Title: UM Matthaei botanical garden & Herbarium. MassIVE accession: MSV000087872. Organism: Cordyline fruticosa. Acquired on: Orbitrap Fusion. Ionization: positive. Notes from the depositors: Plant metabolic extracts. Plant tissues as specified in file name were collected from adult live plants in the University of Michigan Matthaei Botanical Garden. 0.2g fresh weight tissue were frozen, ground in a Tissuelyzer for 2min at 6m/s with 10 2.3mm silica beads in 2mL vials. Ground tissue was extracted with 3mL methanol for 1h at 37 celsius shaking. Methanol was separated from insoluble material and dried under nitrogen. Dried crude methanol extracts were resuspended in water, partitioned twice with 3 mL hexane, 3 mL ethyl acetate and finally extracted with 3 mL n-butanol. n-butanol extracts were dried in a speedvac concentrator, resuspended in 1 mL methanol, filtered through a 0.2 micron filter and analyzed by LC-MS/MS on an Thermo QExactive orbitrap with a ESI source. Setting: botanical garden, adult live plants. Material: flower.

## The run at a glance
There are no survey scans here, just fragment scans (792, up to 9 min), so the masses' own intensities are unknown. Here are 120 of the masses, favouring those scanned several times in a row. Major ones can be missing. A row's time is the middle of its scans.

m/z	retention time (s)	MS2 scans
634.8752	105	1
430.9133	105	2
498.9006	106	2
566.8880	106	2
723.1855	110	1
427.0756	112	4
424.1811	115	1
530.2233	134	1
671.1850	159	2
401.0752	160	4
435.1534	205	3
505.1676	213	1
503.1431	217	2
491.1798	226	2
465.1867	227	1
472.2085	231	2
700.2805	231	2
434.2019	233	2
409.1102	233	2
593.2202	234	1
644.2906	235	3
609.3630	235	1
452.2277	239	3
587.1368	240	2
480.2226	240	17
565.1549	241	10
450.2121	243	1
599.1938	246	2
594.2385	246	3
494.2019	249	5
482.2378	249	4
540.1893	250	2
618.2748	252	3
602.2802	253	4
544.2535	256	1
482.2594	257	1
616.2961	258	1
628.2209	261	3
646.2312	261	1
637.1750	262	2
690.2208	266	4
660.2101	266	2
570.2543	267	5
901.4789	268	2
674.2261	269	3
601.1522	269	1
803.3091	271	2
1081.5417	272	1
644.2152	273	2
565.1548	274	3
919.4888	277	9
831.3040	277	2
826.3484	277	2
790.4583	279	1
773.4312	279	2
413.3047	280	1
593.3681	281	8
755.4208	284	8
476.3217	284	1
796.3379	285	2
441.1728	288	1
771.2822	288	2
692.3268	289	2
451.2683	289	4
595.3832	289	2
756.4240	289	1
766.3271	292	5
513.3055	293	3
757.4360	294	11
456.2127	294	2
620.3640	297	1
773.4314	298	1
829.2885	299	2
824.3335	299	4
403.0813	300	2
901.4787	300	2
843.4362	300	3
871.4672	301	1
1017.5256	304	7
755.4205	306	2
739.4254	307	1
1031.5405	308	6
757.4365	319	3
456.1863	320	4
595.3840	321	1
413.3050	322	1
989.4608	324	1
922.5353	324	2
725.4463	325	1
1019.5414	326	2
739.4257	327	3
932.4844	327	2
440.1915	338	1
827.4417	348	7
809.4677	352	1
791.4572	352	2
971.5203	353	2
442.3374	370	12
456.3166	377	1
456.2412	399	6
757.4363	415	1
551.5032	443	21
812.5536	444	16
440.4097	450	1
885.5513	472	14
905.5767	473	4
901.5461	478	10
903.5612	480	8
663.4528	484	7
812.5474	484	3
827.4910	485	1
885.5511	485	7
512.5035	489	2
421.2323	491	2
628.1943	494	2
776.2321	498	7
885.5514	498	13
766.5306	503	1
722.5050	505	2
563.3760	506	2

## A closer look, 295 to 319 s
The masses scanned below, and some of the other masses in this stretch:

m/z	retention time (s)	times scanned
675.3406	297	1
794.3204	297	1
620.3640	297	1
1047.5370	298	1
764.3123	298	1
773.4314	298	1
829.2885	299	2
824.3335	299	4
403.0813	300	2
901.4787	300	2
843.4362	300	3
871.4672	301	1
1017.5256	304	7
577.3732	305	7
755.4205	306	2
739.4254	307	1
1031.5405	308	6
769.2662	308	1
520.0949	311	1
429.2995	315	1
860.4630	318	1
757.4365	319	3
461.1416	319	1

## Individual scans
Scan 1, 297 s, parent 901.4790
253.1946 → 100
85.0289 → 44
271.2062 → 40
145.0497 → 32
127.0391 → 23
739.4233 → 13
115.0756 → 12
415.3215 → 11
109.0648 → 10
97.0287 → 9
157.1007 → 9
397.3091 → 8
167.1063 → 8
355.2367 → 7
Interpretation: Composition C45H73O18+; not identified further.
Assigned peaks: 85.0289 C4H5O2+ | 97.0287 C5H5O2+ | 109.0648 C7H9O+ | 115.0756 C6H11O2+ | 127.0391 C6H7O3+ | 145.0497 C6H9O4+ | 157.1007 C12H13+ | 167.1063 C10H15O2+ | 253.1946 C19H25+ | 271.2062 C19H27O+ | 397.3091 C27H41O2+ | 415.3215 C27H43O3+ | 739.4233 C39H63O13+ loss of C6H10O5

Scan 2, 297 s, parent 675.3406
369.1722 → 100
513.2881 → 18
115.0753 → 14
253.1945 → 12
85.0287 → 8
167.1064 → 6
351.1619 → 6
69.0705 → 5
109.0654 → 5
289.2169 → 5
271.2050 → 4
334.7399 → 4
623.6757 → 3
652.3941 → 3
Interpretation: Best ion formula, uncertain: C33H55O12S+. Class: Steroids and steroid derivatives.
Assigned peaks: 69.0705 C5H9+ | 85.0287 C4H5O2+ | 109.0654 C7H9O+ | 115.0753 C6H11O2+ | 167.1064 C10H15O2+ | 253.1945 C19H25+ | 289.2169 C19H29O2+ | 351.1619 C19H27O4S+ | 369.1722 C19H29O5S+ | 513.2881 C27H45O7S+ loss of C6H10O5

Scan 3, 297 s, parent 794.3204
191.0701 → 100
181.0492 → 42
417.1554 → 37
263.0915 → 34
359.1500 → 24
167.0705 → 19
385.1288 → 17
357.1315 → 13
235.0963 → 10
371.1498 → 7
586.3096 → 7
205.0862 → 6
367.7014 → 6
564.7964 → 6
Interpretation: Likely formula C38H48O17 ([M+NH4]+, ion C38H52NO17+). Class: Lignan glycosides.
Assigned peaks: 167.0705 C9H11O3+ | 181.0492 C9H9O4+ | 191.0701 C11H11O3+ | 205.0862 C12H13O3+ | 235.0963 C13H15O4+ | 263.0915 C14H15O5+ | 357.1315 C20H21O6+ | 359.1500 C20H23O6+ | 371.1498 C21H23O6+ | 385.1288 C21H21O7+ | 417.1554 C22H25O8+

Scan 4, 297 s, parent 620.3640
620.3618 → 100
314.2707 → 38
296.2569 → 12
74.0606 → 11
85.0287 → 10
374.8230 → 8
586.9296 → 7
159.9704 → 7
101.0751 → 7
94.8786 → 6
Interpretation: Losses from the precursor: C12H20O10 to 296.2569. By mass alone: 85.0287 C4H5O2+, 74.0606 C3H8NO+.

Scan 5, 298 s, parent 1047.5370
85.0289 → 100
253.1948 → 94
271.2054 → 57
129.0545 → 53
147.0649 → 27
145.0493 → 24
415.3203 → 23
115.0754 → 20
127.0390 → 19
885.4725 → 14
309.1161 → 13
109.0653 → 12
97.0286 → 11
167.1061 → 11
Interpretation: Composition C51H83O22+; not identified further. Class: Steroids and steroid derivatives.
Assigned peaks: 85.0289 C4H5O2+ | 97.0286 C5H5O2+ | 109.0653 C7H9O+ | 115.0754 C6H11O2+ | 127.0390 C6H7O3+ | 129.0545 C6H9O3+ | 145.0493 C6H9O4+ | 147.0649 C6H11O4+ | 167.1061 C10H15O2+ | 253.1948 C19H25+ | 271.2054 C19H27O+ | 309.1161 C12H21O9+ | 415.3203 C27H43O3+ | 885.4725 C41H73O20+ loss of C10H10O2

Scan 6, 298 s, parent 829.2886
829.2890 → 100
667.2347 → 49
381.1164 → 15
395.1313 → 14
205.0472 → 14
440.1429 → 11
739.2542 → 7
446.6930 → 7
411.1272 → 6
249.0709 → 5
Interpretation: Likely formula C39H50O18 ([M+Na]+, ion C39H50NaO18+). Class: Lignan glycosides.
Assigned peaks: 205.0472 C9H10NaO4+ | 440.1429 C22H25NaO8+• | 667.2347 C33H40NaO13+ loss of C6H10O5 | 739.2542 C36H44NaO15+ loss of C3H6O3 | 829.2890 C39H50NaO18+ precursor
Structure candidates for C39H50O18 [M+Na]+, most likely first: COc1cc(C2OCC3C(c4cc(OC)c(OC(CO)C(O)c5cc(OC)c(OC6OC(CO)C(O)C(O)C6O)c(OC)c5)c(OC)c4)OCC23)cc(OC)c1O: 29% | COc1cc(C(O)C(CO)Oc2c(OC)cc(C3OCC4C(c5cc(OC)c(OC6OC(CO)C(O)C(O)C6O)c(OC)c5)OCC34)cc2OC)cc(OC)c1O: 7% | COc1cc(C2OCC3C(c4cc(OC)c(OC(CO)C(O)c5ccc(OC)c(OC6OC(CO)C(O)C(O)C6O)c5OC)c(OC)c4)OCC23)cc(OC)c1O (in silico): 3% | something else: 61%

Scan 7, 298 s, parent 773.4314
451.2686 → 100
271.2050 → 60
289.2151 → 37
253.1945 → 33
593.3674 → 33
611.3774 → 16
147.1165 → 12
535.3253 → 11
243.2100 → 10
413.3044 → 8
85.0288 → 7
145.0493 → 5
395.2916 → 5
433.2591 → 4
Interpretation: Likely formula C39H64O15 ([M+H]+, ion C39H65O15+). Class: Steroids and steroid derivatives.
Assigned peaks: 85.0288 C4H5O2+ | 145.0493 C6H9O4+ | 147.1165 C11H15+ | 243.2100 C18H27+ | 253.1945 C19H25+ | 271.2050 C19H27O+ | 289.2151 C19H29O2+ | 413.3044 C27H41O3+ | 451.2686 C25H39O7+ | 535.3253 C30H47O8+ | 593.3674 C33H53O9+ loss of C6H12O6 | 611.3774 C33H55O10+ loss of C6H10O5

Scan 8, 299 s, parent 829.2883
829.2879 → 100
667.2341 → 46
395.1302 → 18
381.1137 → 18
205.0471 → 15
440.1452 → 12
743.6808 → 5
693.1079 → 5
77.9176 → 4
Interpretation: Likely formula C39H50O18 ([M+Na]+, ion C39H50NaO18+). Class: Lignan glycosides.
Assigned peaks: 205.0471 C9H10NaO4+ | 395.1302 C17H24NaO9+ | 667.2341 C33H40NaO13+ loss of C6H10O5 | 829.2879 C39H50NaO18+ precursor
Structure candidates for C39H50O18 [M+Na]+, most likely first: COc1cc(C2OCC3C(c4cc(OC)c(OC(CO)C(O)c5cc(OC)c(OC6OC(CO)C(O)C(O)C6O)c(OC)c5)c(OC)c4)OCC23)cc(OC)c1O: 29% | COc1cc(C(O)C(CO)Oc2c(OC)cc(C3OCC4C(c5cc(OC)c(OC6OC(CO)C(O)C(O)C6O)c(OC)c5)OCC34)cc2OC)cc(OC)c1O: 7% | COc1cc(C2OCC3C(c4cc(OC)c(OC(CO)C(O)c5ccc(OC)c(OC6OC(CO)C(O)C(O)C6O)c5OC)c(OC)c4)OCC23)cc(OC)c1O (in silico): 3% | something else: 61%

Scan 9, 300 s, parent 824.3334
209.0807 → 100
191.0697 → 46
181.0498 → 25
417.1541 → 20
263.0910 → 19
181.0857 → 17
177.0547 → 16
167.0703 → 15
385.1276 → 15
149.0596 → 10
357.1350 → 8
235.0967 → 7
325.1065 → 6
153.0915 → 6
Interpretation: Appears at about the same time as scan 6, and the two masses fit one molecule, C39H50O18, as [M+Na]+ there and [M+NH4]+ here. The ion is then C39H54NO18+.
Assigned peaks: 149.0596 C9H9O2+ | 153.0915 C9H13O2+ | 167.0703 C9H11O3+ | 177.0547 C10H9O3+ | 181.0498 C9H9O4+ | 181.0857 C10H13O3+ | 191.0697 C11H11O3+ | 209.0807 C11H13O4+ | 235.0967 C13H15O4+ | 263.0910 C14H15O5+ | 325.1065 C19H17O5+ | 385.1276 C21H21O7+ | 417.1541 C22H25O8+
Structure candidates for C39H50O18 [M+NH4]+, most likely first: COc1cc(C2OCC3C(c4cc(OC)c(OC(CO)C(O)c5cc(OC)c(OC6OC(CO)C(O)C(O)C6O)c(OC)c5)c(OC)c4)OCC23)cc(OC)c1O: 9% | COc1cc(C(O)C(CO)Oc2c(OC)cc(C3OCC4C(c5cc(OC)c(OC6OC(CO)C(O)C(O)C6O)c(OC)c5)OCC34)cc2OC)cc(OC)c1O: 7% | something else: 84%

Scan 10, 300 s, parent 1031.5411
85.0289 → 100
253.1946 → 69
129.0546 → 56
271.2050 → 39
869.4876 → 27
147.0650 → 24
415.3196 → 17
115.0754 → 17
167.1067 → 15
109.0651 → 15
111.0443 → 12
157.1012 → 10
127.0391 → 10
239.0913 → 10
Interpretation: Composition C51H83O21+; not identified further.
Assigned peaks: 85.0289 C4H5O2+ | 109.0651 C7H9O+ | 111.0443 C6H7O2+ | 115.0754 C6H11O2+ | 127.0391 C6H7O3+ | 129.0546 C6H9O3+ | 147.0650 C6H11O4+ | 157.1012 C12H13+ | 167.1067 C10H15O2+ | 239.0913 C12H15O5+ | 253.1946 C19H25+ | 271.2050 C19H27O+ | 415.3196 C27H43O3+ | 869.4876 C45H73O16+ loss of C6H10O5
Structure candidates, most likely first: Protodioscin, CC(CCC1(O)OC2CC3C4CC=C5CC(OC6OC(CO)C(OC7OC(C)C(O)C(O)C7O)C(O)C6OC6OC(C)C(O)C(O)C6O)CCC5(C)C4CCC3(C)C2C1C)COC1OC(CO)C(O)C(O)C1O as [M+H-H2O]+: 29% | Pseudoprotodioscin, CC1=C(CCC(C)COC2OC(CO)C(O)C(O)C2O)OC2CC3C4CC=C5CC(OC6OC(CO)C(OC7OC(C)C(O)C(O)C7O)C(O)C6OC6OC(C)C(O)C(O)C6O)CCC5(C)C4CCC3(C)C12 as [M+H]+: 6% | CC(CCC1(O)OC2CC3C4CC=C5CC(OC6OC(CO)C(O)C(OC7OC(C)C(O)C(O)C7O)C6OC6OC(C)C(O)C(O)C6O)CCC5(C)C4CCC3(C)C2C1C)COC1OC(CO)C(O)C(O)C1O as [M+H-H2O]+: 4% | something else: 61%

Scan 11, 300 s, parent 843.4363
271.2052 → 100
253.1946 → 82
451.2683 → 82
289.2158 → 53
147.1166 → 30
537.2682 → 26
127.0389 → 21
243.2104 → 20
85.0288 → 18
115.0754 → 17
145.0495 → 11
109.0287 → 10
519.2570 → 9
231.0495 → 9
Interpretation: Likely formula C42H66O17 ([M+H]+, ion C42H67O17+). Class: Steroids and steroid derivatives.
Assigned peaks: 85.0288 C4H5O2+ | 109.0287 C6H5O2+ | 115.0754 C6H11O2+ | 127.0389 C6H7O3+ | 145.0495 C6H9O4+ | 147.1166 C11H15+ | 231.0495 C9H11O7+ | 243.2104 C18H27+ | 253.1946 C19H25+ | 271.2052 C19H27O+ | 289.2158 C19H29O2+ | 451.2683 C25H39O7+ | 519.2570 C28H39O9+ | 537.2682 C28H41O10+

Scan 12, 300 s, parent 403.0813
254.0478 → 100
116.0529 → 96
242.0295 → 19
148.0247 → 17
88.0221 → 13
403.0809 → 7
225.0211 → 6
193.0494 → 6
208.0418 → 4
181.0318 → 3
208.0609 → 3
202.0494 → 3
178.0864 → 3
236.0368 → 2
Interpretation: Tentative formulas, best first: C15H19N2O9S+ 0.51. Top candidate: [M+H]+ of C15H18N2O9S. Assuming C15H19N2O9S+: fragment formulas: 254.0478 C11H12NO4S+, 242.0295 C9H8NO7+, 225.0211 C10H9O4S+, 208.0418 C10H10NO2S+, 193.0494 C10H9O4+, 148.0247 C4H6NO5+, 116.0529 C5H10NS+, 88.0221 C3H6NS+.

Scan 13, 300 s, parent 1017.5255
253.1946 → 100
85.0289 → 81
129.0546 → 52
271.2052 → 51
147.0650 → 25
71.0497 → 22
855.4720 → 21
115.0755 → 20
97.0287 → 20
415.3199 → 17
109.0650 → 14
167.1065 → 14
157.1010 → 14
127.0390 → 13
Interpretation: Tentatively coreajaponins A, CC(CCC1(O)OC2CC3C4CC=C5CC(OC6OC(CO)C(OC7OCC(O)C(O)C7O)C(O)C6OC6OC(C)C(O)C(O)C6O)CCC5(C)C4CCC3(C)C2C1C)COC1OC(CO)C(O)C(O)C1O or a related isomer (C50H82O22, [M+H-H2O]+). Class: Steroids and steroid derivatives.
Assigned peaks: 71.0497 C4H7O+ | 85.0289 C4H5O2+ | 97.0287 C5H5O2+ | 109.0650 C7H9O+ | 115.0755 C6H11O2+ | 127.0390 C6H7O3+ | 129.0546 C6H9O3+ | 147.0650 C6H11O4+ | 157.1010 C12H13+ | 167.1065 C10H15O2+ | 253.1946 C19H25+ | 271.2052 C19H27O+ | 415.3199 C27H43O3+ | 855.4720 C44H71O16+ loss of C6H10O5

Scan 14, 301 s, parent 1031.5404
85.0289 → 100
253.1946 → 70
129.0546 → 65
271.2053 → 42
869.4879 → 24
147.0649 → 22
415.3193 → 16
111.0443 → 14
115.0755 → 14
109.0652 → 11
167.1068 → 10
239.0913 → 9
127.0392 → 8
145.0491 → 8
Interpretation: Composition C51H83O21+; not identified further. Class: Steroids and steroid derivatives.
Assigned peaks: 85.0289 C4H5O2+ | 109.0652 C7H9O+ | 111.0443 C6H7O2+ | 115.0755 C6H11O2+ | 127.0392 C6H7O3+ | 129.0546 C6H9O3+ | 145.0491 C6H9O4+ | 147.0649 C6H11O4+ | 167.1068 C10H15O2+ | 239.0913 C12H15O5+ | 253.1946 C19H25+ | 271.2053 C19H27O+ | 415.3193 C27H43O3+ | 869.4879 C45H73O16+ loss of C6H10O5
Structure candidates, most likely first: Protodioscin, CC(CCC1(O)OC2CC3C4CC=C5CC(OC6OC(CO)C(OC7OC(C)C(O)C(O)C7O)C(O)C6OC6OC(C)C(O)C(O)C6O)CCC5(C)C4CCC3(C)C2C1C)COC1OC(CO)C(O)C(O)C1O as [M+H-H2O]+: 29% | Pseudoprotodioscin, CC1=C(CCC(C)COC2OC(CO)C(O)C(O)C2O)OC2CC3C4CC=C5CC(OC6OC(CO)C(OC7OC(C)C(O)C(O)C7O)C(O)C6OC6OC(C)C(O)C(O)C6O)CCC5(C)C4CCC3(C)C12 as [M+H]+: 6% | CC(CCC1(O)OC2CC3C4CC=C5CC(OC6OC(CO)C(O)C(OC7OC(C)C(O)C(O)C7O)C6OC6OC(C)C(O)C(O)C6O)CCC5(C)C4CCC3(C)C2C1C)COC1OC(CO)C(O)C(O)C1O as [M+H-H2O]+: 4% | something else: 61%

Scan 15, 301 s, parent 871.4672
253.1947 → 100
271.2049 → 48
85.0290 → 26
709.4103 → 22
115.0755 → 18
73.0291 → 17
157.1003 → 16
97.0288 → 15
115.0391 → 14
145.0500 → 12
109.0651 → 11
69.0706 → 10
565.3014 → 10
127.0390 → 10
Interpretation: Likely formula C44H70O17 ([M+H]+, ion C44H71O17+).
Assigned peaks: 69.0706 C5H9+ | 73.0291 C3H5O2+ | 85.0290 C4H5O2+ | 97.0288 C5H5O2+ | 109.0651 C7H9O+ | 115.0391 C5H7O3+ | 115.0755 C6H11O2+ | 127.0390 C6H7O3+ | 145.0500 C6H9O4+ | 157.1003 C12H13+ | 253.1947 C19H25+ | 271.2049 C19H27O+ | 565.3014 C30H45O10+

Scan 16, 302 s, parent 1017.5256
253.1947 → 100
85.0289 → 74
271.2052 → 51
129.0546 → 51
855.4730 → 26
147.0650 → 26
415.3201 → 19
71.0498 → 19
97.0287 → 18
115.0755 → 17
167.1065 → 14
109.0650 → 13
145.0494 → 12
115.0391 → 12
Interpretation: Tentatively coreajaponins A, CC(CCC1(O)OC2CC3C4CC=C5CC(OC6OC(CO)C(OC7OCC(O)C(O)C7O)C(O)C6OC6OC(C)C(O)C(O)C6O)CCC5(C)C4CCC3(C)C2C1C)COC1OC(CO)C(O)C(O)C1O or a related isomer (C50H82O22, [M+H-H2O]+). Class: Steroids and steroid derivatives.
Assigned peaks: 71.0498 C4H7O+ | 85.0289 C4H5O2+ | 97.0287 C5H5O2+ | 109.0650 C7H9O+ | 115.0391 C5H7O3+ | 115.0755 C6H11O2+ | 129.0546 C6H9O3+ | 145.0494 C6H9O4+ | 147.0650 C6H11O4+ | 167.1065 C10H15O2+ | 253.1947 C19H25+ | 271.2052 C19H27O+ | 415.3201 C27H43O3+ | 855.4730 C44H71O16+ loss of C6H10O5

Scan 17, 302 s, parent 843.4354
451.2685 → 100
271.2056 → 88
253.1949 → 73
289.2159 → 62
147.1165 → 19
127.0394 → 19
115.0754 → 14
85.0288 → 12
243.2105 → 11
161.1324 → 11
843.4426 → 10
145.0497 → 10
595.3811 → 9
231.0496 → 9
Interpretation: Likely formula C42H66O17 ([M+H]+, ion C42H67O17+).
Assigned peaks: 85.0288 C4H5O2+ | 115.0754 C6H11O2+ | 127.0394 C6H7O3+ | 145.0497 C6H9O4+ | 147.1165 C11H15+ | 161.1324 C12H17+ | 231.0496 C9H11O7+ | 243.2105 C18H27+ | 253.1949 C19H25+ | 271.2056 C19H27O+ | 289.2159 C19H29O2+ | 451.2685 C25H39O7+ | 595.3811 C33H55O9+ | 843.4426 C42H67O17+ precursor

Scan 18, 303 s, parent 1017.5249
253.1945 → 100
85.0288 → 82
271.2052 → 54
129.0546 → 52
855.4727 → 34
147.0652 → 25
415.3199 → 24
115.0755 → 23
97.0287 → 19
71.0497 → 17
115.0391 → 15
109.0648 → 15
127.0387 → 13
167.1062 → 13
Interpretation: Tentatively coreajaponins A, CC(CCC1(O)OC2CC3C4CC=C5CC(OC6OC(CO)C(OC7OCC(O)C(O)C7O)C(O)C6OC6OC(C)C(O)C(O)C6O)CCC5(C)C4CCC3(C)C2C1C)COC1OC(CO)C(O)C(O)C1O or a related isomer (C50H82O22, [M+H-H2O]+). Class: Steroids and steroid derivatives.
Assigned peaks: 71.0497 C4H7O+ | 85.0288 C4H5O2+ | 97.0287 C5H5O2+ | 109.0648 C7H9O+ | 115.0391 C5H7O3+ | 115.0755 C6H11O2+ | 127.0387 C6H7O3+ | 129.0546 C6H9O3+ | 147.0652 C6H11O4+ | 167.1062 C10H15O2+ | 253.1945 C19H25+ | 271.2052 C19H27O+ | 415.3199 C27H43O3+ | 855.4727 C44H71O16+ loss of C6H10O5

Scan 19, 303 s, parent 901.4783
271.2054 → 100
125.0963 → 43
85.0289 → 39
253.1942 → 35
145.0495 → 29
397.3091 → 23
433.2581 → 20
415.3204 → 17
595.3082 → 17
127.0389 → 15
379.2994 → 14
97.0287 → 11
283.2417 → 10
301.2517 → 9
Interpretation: Tentatively CC(CCC1(O)OC2CC3C4CC=C5CC(OC6OC(CO)C(O)C(O)C6OC6OC(CO)C(O)C(O)C6O)CCC5(C)C4CCC3(C)C2C1C)COC1OC(CO)C(O)C(O)C1O or a related isomer (C45H74O19, [M+H-H2O]+). Class: Steroids and steroid derivatives.
Assigned peaks: 85.0289 C4H5O2+ | 97.0287 C5H5O2+ | 125.0963 C8H13O+ | 127.0389 C6H7O3+ | 145.0495 C6H9O4+ | 253.1942 C19H25+ | 271.2054 C19H27O+ | 283.2417 C21H31+ | 301.2517 C21H33O+ | 379.2994 C27H39O+ | 397.3091 C27H41O2+ | 415.3204 C27H43O3+ | 433.2581 C25H37O6+ | 595.3082 C31H47O11+

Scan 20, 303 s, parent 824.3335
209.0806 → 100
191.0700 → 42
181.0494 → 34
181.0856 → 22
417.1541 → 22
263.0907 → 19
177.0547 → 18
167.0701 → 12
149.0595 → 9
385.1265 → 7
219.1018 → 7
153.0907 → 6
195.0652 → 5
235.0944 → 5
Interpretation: Elutes with scan 6, and the two masses fit one molecule, C39H50O18, as [M+Na]+ there and [M+NH4]+ here. The ion is then C39H54NO18+.
Assigned peaks: 149.0595 C9H9O2+ | 153.0907 C9H13O2+ | 167.0701 C9H11O3+ | 177.0547 C10H9O3+ | 181.0494 C9H9O4+ | 181.0856 C10H13O3+ | 191.0700 C11H11O3+ | 195.0652 C10H11O4+ | 209.0806 C11H13O4+ | 219.1018 C13H15O3+ | 263.0907 C14H15O5+ | 385.1265 C21H21O7+ | 417.1541 C22H25O8+
Structure candidates for C39H50O18 [M+NH4]+, most likely first: COc1cc(C2OCC3C(c4cc(OC)c(OC(CO)C(O)c5cc(OC)c(OC6OC(CO)C(O)C(O)C6O)c(OC)c5)c(OC)c4)OCC23)cc(OC)c1O: 9% | COc1cc(C(O)C(CO)Oc2c(OC)cc(C3OCC4C(c5cc(OC)c(OC6OC(CO)C(O)C(O)C6O)c(OC)c5)OCC34)cc2OC)cc(OC)c1O: 7% | something else: 84%

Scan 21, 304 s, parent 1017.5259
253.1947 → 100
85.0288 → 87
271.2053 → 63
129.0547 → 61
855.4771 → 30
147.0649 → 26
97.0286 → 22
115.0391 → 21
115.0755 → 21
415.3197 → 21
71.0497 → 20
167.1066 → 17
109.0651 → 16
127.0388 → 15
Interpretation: Tentatively coreajaponins A, CC(CCC1(O)OC2CC3C4CC=C5CC(OC6OC(CO)C(OC7OCC(O)C(O)C7O)C(O)C6OC6OC(C)C(O)C(O)C6O)CCC5(C)C4CCC3(C)C2C1C)COC1OC(CO)C(O)C(O)C1O or a related isomer (C50H82O22, [M+H-H2O]+).
Assigned peaks: 71.0497 C4H7O+ | 85.0288 C4H5O2+ | 97.0286 C5H5O2+ | 109.0651 C7H9O+ | 115.0391 C5H7O3+ | 115.0755 C6H11O2+ | 127.0388 C6H7O3+ | 129.0547 C6H9O3+ | 147.0649 C6H11O4+ | 167.1066 C10H15O2+ | 253.1947 C19H25+ | 271.2053 C19H27O+ | 415.3197 C27H43O3+

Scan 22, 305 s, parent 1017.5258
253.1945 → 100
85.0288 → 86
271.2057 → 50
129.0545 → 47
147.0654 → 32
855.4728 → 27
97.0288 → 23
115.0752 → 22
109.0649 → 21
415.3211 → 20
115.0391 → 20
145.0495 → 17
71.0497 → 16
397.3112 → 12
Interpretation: Tentatively coreajaponins A, CC(CCC1(O)OC2CC3C4CC=C5CC(OC6OC(CO)C(OC7OCC(O)C(O)C7O)C(O)C6OC6OC(C)C(O)C(O)C6O)CCC5(C)C4CCC3(C)C2C1C)COC1OC(CO)C(O)C(O)C1O or a related isomer (C50H82O22, [M+H-H2O]+).
Assigned peaks: 71.0497 C4H7O+ | 85.0288 C4H5O2+ | 97.0288 C5H5O2+ | 109.0649 C7H9O+ | 115.0391 C5H7O3+ | 115.0752 C6H11O2+ | 129.0545 C6H9O3+ | 145.0495 C6H9O4+ | 147.0654 C6H11O4+ | 253.1945 C19H25+ | 271.2057 C19H27O+ | 397.3112 C27H41O2+ | 415.3211 C27H43O3+ | 855.4728 C44H71O16+ loss of C6H10O5

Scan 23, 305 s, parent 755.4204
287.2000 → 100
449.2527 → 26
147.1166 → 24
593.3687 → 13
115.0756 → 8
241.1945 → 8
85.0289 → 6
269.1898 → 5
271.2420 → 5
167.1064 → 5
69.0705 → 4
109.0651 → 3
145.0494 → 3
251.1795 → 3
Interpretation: Likely formula C39H62O14 ([M+H]+, ion C39H63O14+). Class: Steroids and steroid derivatives.
Assigned peaks: 85.0289 C4H5O2+ | 115.0756 C6H11O2+ | 147.1166 C11H15+ | 167.1064 C10H15O2+ | 241.1945 C18H25+ | 269.1898 C19H25O+ | 271.2420 C20H31+ | 287.2000 C19H27O2+ | 449.2527 C25H37O7+ | 593.3687 C33H53O9+ loss of C6H10O5
Structure candidates, most likely first: Pamaqueside, CC1CCC2(OC1)OC1CC3C4CCC5CC(OC6OC(CO)C(OC7OC(CO)C(O)C(O)C7O)C(O)C6O)CCC5(C)C4C(=O)CC3(C)C1C2C as [M+H]+: 34% | CC1=C(CCC(C)COC2OC(CO)C(O)C(O)C2O)OC2CC3C4CC=C5CC(OC6OC(CO)C(O)C(O)C6O)CC(O)C5(C)C4CCC3(C)C12 as [M+H]+: 5% | CC(CCC1(O)OC2CC3C4CC=C5CC(OC6OC(CO)C(O)C(O)C6O)CC(O)C5(C)C4CCC3(C)C2C1C)COC1OC(CO)C(O)C(O)C1O as [M+H-H2O]+: 5% | something else: 56%

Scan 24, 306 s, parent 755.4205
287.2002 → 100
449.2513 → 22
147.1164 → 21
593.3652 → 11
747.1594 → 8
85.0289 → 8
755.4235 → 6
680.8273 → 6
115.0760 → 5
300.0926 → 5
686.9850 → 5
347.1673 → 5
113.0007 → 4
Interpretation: Likely formula C39H62O14 ([M+H]+, ion C39H63O14+). Class: Steroids and steroid derivatives.
Assigned peaks: 85.0289 C4H5O2+ | 115.0760 C6H11O2+ | 147.1164 C11H15+ | 287.2002 C19H27O2+ | 449.2513 C25H37O7+ | 593.3652 C33H53O9+ loss of C6H10O5 | 755.4235 C39H63O14+ precursor
Structure candidates, most likely first: Pamaqueside, CC1CCC2(OC1)OC1CC3C4CCC5CC(OC6OC(CO)C(OC7OC(CO)C(O)C(O)C7O)C(O)C6O)CCC5(C)C4C(=O)CC3(C)C1C2C as [M+H]+: 34% | CC1=C(CCC(C)COC2OC(CO)C(O)C(O)C2O)OC2CC3C4CC=C5CC(OC6OC(CO)C(O)C(O)C6O)CC(O)C5(C)C4CCC3(C)C12 as [M+H]+: 5% | CC(CCC1(O)OC2CC3C4CC=C5CC(OC6OC(CO)C(O)C(O)C6O)CC(O)C5(C)C4CCC3(C)C2C1C)COC1OC(CO)C(O)C(O)C1O as [M+H-H2O]+: 5% | something else: 56%

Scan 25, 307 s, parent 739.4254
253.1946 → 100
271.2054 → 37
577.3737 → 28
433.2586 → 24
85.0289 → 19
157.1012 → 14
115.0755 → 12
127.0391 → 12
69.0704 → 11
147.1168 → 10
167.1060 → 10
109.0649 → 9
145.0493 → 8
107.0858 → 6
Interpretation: Likely formula C39H62O13 ([M+H]+, ion C39H63O13+). Class: Steroids and steroid derivatives.
Assigned peaks: 69.0704 C5H9+ | 85.0289 C4H5O2+ | 107.0858 C8H11+ | 109.0649 C7H9O+ | 115.0755 C6H11O2+ | 127.0391 C6H7O3+ | 145.0493 C6H9O4+ | 147.1168 C11H15+ | 157.1012 C12H13+ | 167.1060 C10H15O2+ | 253.1946 C19H25+ | 271.2054 C19H27O+ | 433.2586 C25H37O6+ | 577.3737 C33H53O8+ loss of C6H10O5
Structure candidates, most likely first: Funkioside C, CC1CCC2(OC1)OC1CC3C4CC=C5CC(OC6OC(CO)C(OC7OC(CO)C(O)C(O)C7O)C(O)C6O)CCC5(C)C4CCC3(C)C1C2C as [M+H]+: 9% | CC(CCC1(O)OC2CC3C4CC=C5CC(OC6OC(CO)C(O)C(O)C6O)CCC5(C)C4CCC3(C)C2C1C)COC1OC(CO)C(O)C(O)C1O as [M+H-H2O]+: 8% | Melongoside F, CC1CCC2(OC1)OC1CC3C4CC=C5CC(OC6OC(CO)C(O)C(O)C6OC6OC(CO)C(O)C(O)C6O)CCC5(C)C4CCC3(C)C1C2C as [M+H]+: 5% | something else: 78%

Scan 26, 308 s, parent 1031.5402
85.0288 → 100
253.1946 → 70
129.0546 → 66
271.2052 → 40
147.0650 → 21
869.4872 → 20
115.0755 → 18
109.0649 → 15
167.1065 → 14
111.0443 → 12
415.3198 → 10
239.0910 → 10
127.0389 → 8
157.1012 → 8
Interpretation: Composition C51H83O21+; not identified further. Class: Steroids and steroid derivatives.
Assigned peaks: 85.0288 C4H5O2+ | 109.0649 C7H9O+ | 111.0443 C6H7O2+ | 115.0755 C6H11O2+ | 127.0389 C6H7O3+ | 129.0546 C6H9O3+ | 147.0650 C6H11O4+ | 157.1012 C12H13+ | 167.1065 C10H15O2+ | 239.0910 C12H15O5+ | 253.1946 C19H25+ | 271.2052 C19H27O+ | 415.3198 C27H43O3+ | 869.4872 C45H73O16+ loss of C6H10O5
Structure candidates, most likely first: Protodioscin, CC(CCC1(O)OC2CC3C4CC=C5CC(OC6OC(CO)C(OC7OC(C)C(O)C(O)C7O)C(O)C6OC6OC(C)C(O)C(O)C6O)CCC5(C)C4CCC3(C)C2C1C)COC1OC(CO)C(O)C(O)C1O as [M+H-H2O]+: 29% | Pseudoprotodioscin, CC1=C(CCC(C)COC2OC(CO)C(O)C(O)C2O)OC2CC3C4CC=C5CC(OC6OC(CO)C(OC7OC(C)C(O)C(O)C7O)C(O)C6OC6OC(C)C(O)C(O)C6O)CCC5(C)C4CCC3(C)C12 as [M+H]+: 6% | CC(CCC1(O)OC2CC3C4CC=C5CC(OC6OC(CO)C(O)C(OC7OC(C)C(O)C(O)C7O)C6OC6OC(C)C(O)C(O)C6O)CCC5(C)C4CCC3(C)C2C1C)COC1OC(CO)C(O)C(O)C1O as [M+H-H2O]+: 4% | something else: 61%

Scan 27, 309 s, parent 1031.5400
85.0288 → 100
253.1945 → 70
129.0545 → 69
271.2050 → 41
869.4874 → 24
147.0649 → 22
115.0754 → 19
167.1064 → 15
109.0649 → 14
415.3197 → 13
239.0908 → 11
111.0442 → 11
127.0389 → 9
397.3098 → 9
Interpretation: Composition C51H83O21+; not identified further. Class: Steroids and steroid derivatives.
Assigned peaks: 85.0288 C4H5O2+ | 109.0649 C7H9O+ | 111.0442 C6H7O2+ | 115.0754 C6H11O2+ | 127.0389 C6H7O3+ | 129.0545 C6H9O3+ | 147.0649 C6H11O4+ | 167.1064 C10H15O2+ | 239.0908 C12H15O5+ | 253.1945 C19H25+ | 271.2050 C19H27O+ | 397.3098 C27H41O2+ | 415.3197 C27H43O3+ | 869.4874 C45H73O16+ loss of C6H10O5
Structure candidates, most likely first: Protodioscin, CC(CCC1(O)OC2CC3C4CC=C5CC(OC6OC(CO)C(OC7OC(C)C(O)C(O)C7O)C(O)C6OC6OC(C)C(O)C(O)C6O)CCC5(C)C4CCC3(C)C2C1C)COC1OC(CO)C(O)C(O)C1O as [M+H-H2O]+: 29% | Pseudoprotodioscin, CC1=C(CCC(C)COC2OC(CO)C(O)C(O)C2O)OC2CC3C4CC=C5CC(OC6OC(CO)C(OC7OC(C)C(O)C(O)C7O)C(O)C6OC6OC(C)C(O)C(O)C6O)CCC5(C)C4CCC3(C)C12 as [M+H]+: 6% | CC(CCC1(O)OC2CC3C4CC=C5CC(OC6OC(CO)C(O)C(OC7OC(C)C(O)C(O)C7O)C6OC6OC(C)C(O)C(O)C6O)CCC5(C)C4CCC3(C)C2C1C)COC1OC(CO)C(O)C(O)C1O as [M+H-H2O]+: 4% | something else: 61%

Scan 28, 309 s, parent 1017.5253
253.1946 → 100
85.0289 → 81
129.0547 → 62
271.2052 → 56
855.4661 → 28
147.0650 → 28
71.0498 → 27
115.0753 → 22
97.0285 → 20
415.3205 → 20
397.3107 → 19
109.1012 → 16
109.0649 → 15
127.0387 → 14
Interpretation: Tentatively coreajaponins A, CC(CCC1(O)OC2CC3C4CC=C5CC(OC6OC(CO)C(OC7OCC(O)C(O)C7O)C(O)C6OC6OC(C)C(O)C(O)C6O)CCC5(C)C4CCC3(C)C2C1C)COC1OC(CO)C(O)C(O)C1O or a related isomer (C50H82O22, [M+H-H2O]+). Class: Steroids and steroid derivatives.
Assigned peaks: 71.0498 C4H7O+ | 85.0289 C4H5O2+ | 97.0285 C5H5O2+ | 109.0649 C7H9O+ | 109.1012 C8H13+ | 115.0753 C6H11O2+ | 127.0387 C6H7O3+ | 129.0547 C6H9O3+ | 147.0650 C6H11O4+ | 253.1946 C19H25+ | 271.2052 C19H27O+ | 397.3107 C27H41O2+ | 415.3205 C27H43O3+

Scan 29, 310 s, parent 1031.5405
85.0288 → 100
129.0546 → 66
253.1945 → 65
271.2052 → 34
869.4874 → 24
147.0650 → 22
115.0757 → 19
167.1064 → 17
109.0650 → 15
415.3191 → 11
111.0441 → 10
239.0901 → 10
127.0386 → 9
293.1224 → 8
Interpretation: Composition C51H83O21+; not identified further.
Assigned peaks: 85.0288 C4H5O2+ | 109.0650 C7H9O+ | 111.0441 C6H7O2+ | 115.0757 C6H11O2+ | 127.0386 C6H7O3+ | 129.0546 C6H9O3+ | 147.0650 C6H11O4+ | 167.1064 C10H15O2+ | 239.0901 C12H15O5+ | 253.1945 C19H25+ | 271.2052 C19H27O+ | 293.1224 C12H21O8+ | 415.3191 C27H43O3+ | 869.4874 C45H73O16+ loss of C6H10O5
Structure candidates, most likely first: Protodioscin, CC(CCC1(O)OC2CC3C4CC=C5CC(OC6OC(CO)C(OC7OC(C)C(O)C(O)C7O)C(O)C6OC6OC(C)C(O)C(O)C6O)CCC5(C)C4CCC3(C)C2C1C)COC1OC(CO)C(O)C(O)C1O as [M+H-H2O]+: 29% | Pseudoprotodioscin, CC1=C(CCC(C)COC2OC(CO)C(O)C(O)C2O)OC2CC3C4CC=C5CC(OC6OC(CO)C(OC7OC(C)C(O)C(O)C7O)C(O)C6OC6OC(C)C(O)C(O)C6O)CCC5(C)C4CCC3(C)C12 as [M+H]+: 6% | CC(CCC1(O)OC2CC3C4CC=C5CC(OC6OC(CO)C(O)C(OC7OC(C)C(O)C(O)C7O)C6OC6OC(C)C(O)C(O)C6O)CCC5(C)C4CCC3(C)C2C1C)COC1OC(CO)C(O)C(O)C1O as [M+H-H2O]+: 4% | something else: 61%

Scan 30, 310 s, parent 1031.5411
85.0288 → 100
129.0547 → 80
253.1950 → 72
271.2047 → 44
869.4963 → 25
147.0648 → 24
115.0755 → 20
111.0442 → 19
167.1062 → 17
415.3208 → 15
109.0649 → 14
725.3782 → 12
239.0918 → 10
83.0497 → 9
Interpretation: Composition C51H83O21+; not identified further.
Assigned peaks: 83.0497 C5H7O+ | 85.0288 C4H5O2+ | 109.0649 C7H9O+ | 111.0442 C6H7O2+ | 115.0755 C6H11O2+ | 129.0547 C6H9O3+ | 147.0648 C6H11O4+ | 167.1062 C10H15O2+ | 239.0918 C12H15O5+ | 253.1950 C19H25+ | 271.2047 C19H27O+ | 415.3208 C27H43O3+ | 725.3782 C30H61O19+

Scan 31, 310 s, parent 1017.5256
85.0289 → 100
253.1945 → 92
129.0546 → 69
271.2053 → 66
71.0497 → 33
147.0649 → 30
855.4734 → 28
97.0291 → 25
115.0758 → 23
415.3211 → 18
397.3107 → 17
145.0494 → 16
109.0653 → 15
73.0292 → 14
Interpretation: Tentatively coreajaponins A, CC(CCC1(O)OC2CC3C4CC=C5CC(OC6OC(CO)C(OC7OCC(O)C(O)C7O)C(O)C6OC6OC(C)C(O)C(O)C6O)CCC5(C)C4CCC3(C)C2C1C)COC1OC(CO)C(O)C(O)C1O or a related isomer (C50H82O22, [M+H-H2O]+). Class: Steroids and steroid derivatives.
Assigned peaks: 71.0497 C4H7O+ | 73.0292 C3H5O2+ | 85.0289 C4H5O2+ | 97.0291 C5H5O2+ | 109.0653 C7H9O+ | 115.0758 C6H11O2+ | 129.0546 C6H9O3+ | 145.0494 C6H9O4+ | 147.0649 C6H11O4+ | 253.1945 C19H25+ | 271.2053 C19H27O+ | 397.3107 C27H41O2+ | 415.3211 C27H43O3+ | 855.4734 C44H71O16+ loss of C6H10O5

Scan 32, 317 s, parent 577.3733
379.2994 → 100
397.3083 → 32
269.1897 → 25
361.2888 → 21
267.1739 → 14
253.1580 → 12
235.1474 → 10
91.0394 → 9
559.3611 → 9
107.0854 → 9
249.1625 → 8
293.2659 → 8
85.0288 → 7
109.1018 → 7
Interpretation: Composition C33H53O8+; not identified further. Class: Steroids and steroid derivatives.
Assigned peaks: 85.0288 C4H5O2+ | 91.0394 C3H7O3+ | 107.0854 C8H11+ | 109.1018 C8H13+ | 235.1474 C18H19+ | 249.1625 C19H21+ | 253.1580 C18H21O+ | 267.1739 C19H23O+ | 269.1897 C19H25O+ | 379.2994 C27H39O+ loss of C6H14O7 | 397.3083 C27H41O2+ loss of C6H12O6 | 559.3611 C33H51O7+ loss of H2O

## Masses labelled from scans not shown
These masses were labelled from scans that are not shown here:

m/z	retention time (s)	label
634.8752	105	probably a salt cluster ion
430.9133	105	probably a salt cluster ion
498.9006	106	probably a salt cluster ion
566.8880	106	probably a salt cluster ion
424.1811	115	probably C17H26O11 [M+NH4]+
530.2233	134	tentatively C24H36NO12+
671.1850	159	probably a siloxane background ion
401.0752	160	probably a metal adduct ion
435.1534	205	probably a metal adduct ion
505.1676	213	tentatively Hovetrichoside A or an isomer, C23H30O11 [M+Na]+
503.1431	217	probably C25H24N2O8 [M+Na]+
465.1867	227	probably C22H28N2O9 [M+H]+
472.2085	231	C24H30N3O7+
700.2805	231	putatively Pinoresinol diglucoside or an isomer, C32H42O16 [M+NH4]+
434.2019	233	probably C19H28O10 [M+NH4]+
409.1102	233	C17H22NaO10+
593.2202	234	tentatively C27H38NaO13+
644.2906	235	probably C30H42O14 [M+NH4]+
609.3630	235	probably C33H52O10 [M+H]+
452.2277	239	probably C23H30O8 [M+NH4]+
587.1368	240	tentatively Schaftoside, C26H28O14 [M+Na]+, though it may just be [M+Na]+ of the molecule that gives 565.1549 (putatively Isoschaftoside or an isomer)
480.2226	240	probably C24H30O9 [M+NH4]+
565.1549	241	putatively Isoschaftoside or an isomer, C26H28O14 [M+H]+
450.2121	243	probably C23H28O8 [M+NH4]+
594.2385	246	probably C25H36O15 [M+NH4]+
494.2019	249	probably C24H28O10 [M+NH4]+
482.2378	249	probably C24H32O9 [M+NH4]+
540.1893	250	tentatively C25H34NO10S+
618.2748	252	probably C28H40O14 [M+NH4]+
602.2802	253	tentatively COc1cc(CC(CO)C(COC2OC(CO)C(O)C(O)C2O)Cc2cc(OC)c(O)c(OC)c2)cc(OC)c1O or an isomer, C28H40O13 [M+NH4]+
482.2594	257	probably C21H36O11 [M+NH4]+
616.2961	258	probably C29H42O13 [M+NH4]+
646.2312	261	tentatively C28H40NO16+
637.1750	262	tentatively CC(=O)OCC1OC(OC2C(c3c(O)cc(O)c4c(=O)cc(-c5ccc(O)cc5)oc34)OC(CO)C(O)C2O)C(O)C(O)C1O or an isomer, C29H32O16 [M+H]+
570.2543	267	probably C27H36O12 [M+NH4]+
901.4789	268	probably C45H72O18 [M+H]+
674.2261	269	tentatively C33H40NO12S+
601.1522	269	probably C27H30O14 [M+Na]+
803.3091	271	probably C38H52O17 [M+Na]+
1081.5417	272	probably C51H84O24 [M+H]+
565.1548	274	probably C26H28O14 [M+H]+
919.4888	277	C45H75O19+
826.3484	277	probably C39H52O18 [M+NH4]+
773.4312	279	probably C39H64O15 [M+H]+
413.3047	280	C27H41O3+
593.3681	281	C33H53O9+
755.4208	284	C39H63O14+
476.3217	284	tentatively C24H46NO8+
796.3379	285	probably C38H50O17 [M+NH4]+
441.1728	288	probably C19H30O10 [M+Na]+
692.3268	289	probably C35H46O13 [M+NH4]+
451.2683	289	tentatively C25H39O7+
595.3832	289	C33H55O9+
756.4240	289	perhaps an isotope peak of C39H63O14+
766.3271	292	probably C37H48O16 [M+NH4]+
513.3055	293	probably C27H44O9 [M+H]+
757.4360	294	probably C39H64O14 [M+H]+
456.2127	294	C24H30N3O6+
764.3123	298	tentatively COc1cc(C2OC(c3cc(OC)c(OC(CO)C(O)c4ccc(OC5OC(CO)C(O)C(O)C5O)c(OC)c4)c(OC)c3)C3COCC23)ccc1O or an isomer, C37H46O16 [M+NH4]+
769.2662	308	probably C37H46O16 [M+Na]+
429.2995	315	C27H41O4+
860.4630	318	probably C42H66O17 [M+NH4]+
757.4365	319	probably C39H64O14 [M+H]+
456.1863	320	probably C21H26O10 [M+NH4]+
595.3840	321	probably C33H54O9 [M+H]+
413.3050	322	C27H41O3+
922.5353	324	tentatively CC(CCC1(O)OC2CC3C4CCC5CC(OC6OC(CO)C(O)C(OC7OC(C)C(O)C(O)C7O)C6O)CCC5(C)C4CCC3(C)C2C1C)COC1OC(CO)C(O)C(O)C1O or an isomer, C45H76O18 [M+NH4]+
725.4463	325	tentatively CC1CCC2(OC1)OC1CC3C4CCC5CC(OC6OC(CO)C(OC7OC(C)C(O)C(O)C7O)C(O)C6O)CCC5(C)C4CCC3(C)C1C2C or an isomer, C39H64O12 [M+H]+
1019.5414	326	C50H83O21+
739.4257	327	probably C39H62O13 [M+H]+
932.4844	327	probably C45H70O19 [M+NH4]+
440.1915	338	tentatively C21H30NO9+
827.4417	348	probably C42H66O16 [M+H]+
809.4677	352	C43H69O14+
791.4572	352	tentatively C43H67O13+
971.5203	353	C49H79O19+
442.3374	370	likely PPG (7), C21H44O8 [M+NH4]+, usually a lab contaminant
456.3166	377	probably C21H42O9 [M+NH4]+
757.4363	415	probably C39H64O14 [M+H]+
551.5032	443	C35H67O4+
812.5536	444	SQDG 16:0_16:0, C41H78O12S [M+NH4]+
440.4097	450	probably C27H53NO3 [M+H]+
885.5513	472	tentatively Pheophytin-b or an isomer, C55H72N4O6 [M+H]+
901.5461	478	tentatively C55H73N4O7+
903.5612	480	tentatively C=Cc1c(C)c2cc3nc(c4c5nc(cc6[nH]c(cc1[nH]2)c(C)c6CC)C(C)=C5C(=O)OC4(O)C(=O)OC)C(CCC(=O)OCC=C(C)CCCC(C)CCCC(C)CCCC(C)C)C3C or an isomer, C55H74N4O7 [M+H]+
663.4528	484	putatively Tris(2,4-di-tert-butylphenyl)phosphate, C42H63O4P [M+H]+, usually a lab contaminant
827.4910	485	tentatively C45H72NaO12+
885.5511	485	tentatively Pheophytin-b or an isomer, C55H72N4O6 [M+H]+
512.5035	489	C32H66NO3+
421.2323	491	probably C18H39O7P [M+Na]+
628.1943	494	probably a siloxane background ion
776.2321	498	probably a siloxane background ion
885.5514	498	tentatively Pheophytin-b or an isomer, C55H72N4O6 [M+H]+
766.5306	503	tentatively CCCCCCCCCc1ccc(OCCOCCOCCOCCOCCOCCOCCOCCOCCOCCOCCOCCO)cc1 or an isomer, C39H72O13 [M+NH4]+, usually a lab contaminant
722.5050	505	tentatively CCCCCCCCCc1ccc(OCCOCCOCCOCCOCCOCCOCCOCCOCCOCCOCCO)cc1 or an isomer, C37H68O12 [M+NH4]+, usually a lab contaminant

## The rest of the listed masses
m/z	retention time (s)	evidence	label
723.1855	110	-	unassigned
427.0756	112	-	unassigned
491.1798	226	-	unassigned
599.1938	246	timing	probably [M+Na]+ of the molecule that gives 594.2385 (C25H36O15)
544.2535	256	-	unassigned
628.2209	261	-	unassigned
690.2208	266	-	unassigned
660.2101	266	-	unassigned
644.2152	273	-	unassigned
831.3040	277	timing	probably [M+Na]+ of the molecule that gives 826.3484 (C39H52O18)
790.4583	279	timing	probably [M+NH4]+ of the molecule that gives 773.4312 (C39H64O15)
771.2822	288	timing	probably [M+Na]+ of the molecule that gives 766.3271 (C37H48O16)
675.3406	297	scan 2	tentatively C33H55O12S+
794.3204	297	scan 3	probably C38H48O17 [M+NH4]+
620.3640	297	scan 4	unassigned
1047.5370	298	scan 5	C51H83O22+
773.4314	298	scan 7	probably C39H64O15 [M+H]+
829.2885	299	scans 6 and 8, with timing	probably [M+Na]+ of the molecule that gives 824.3335 (C39H50O18)
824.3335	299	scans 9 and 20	probably C39H50O18 [M+NH4]+
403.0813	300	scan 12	unassigned
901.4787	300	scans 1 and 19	tentatively CC(CCC1(O)OC2CC3C4CC=C5CC(OC6OC(CO)C(O)C(O)C6OC6OC(CO)C(O)C(O)C6O)CCC5(C)C4CCC3(C)C2C1C)COC1OC(CO)C(O)C(O)C1O or an isomer, C45H74O19 [M+H-H2O]+
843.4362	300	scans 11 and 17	probably C42H66O17 [M+H]+
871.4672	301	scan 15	probably C44H70O17 [M+H]+
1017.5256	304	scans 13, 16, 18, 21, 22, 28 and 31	tentatively coreajaponins A or an isomer, C50H82O22 [M+H-H2O]+
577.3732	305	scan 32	C33H53O8+
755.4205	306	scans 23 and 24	probably C39H62O14 [M+H]+
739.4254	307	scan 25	probably C39H62O13 [M+H]+
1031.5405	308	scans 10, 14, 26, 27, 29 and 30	C51H83O21+
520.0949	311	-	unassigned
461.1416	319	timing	probably [M+Na]+ of the molecule that gives 456.1863 (C21H26O10)
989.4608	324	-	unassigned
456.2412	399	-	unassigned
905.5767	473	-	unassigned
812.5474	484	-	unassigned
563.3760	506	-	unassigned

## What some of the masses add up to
- At 246 s, 2 masses probably come from one molecule, C25H36O15: 594.2385 [M+NH4]+ and 599.1938 [M+Na]+.
- At 277 s, 2 masses probably come from one molecule, C39H52O18: 826.3484 [M+NH4]+ and 831.3040 [M+Na]+.
- At 279 s, 2 masses probably come from one molecule, C39H64O15: 773.4312 [M+H]+ and 790.4583 [M+NH4]+.
- At 292 s, 2 masses probably come from one molecule, C37H48O16: 766.3271 [M+NH4]+ and 771.2822 [M+Na]+.
- At 299 s, 2 masses probably come from one molecule, C39H50O18: 824.3335 [M+NH4]+ and 829.2885 [M+Na]+.
- At 320 s, 2 masses probably come from one molecule, C21H26O10: 456.1863 [M+NH4]+ and 461.1416 [M+Na]+.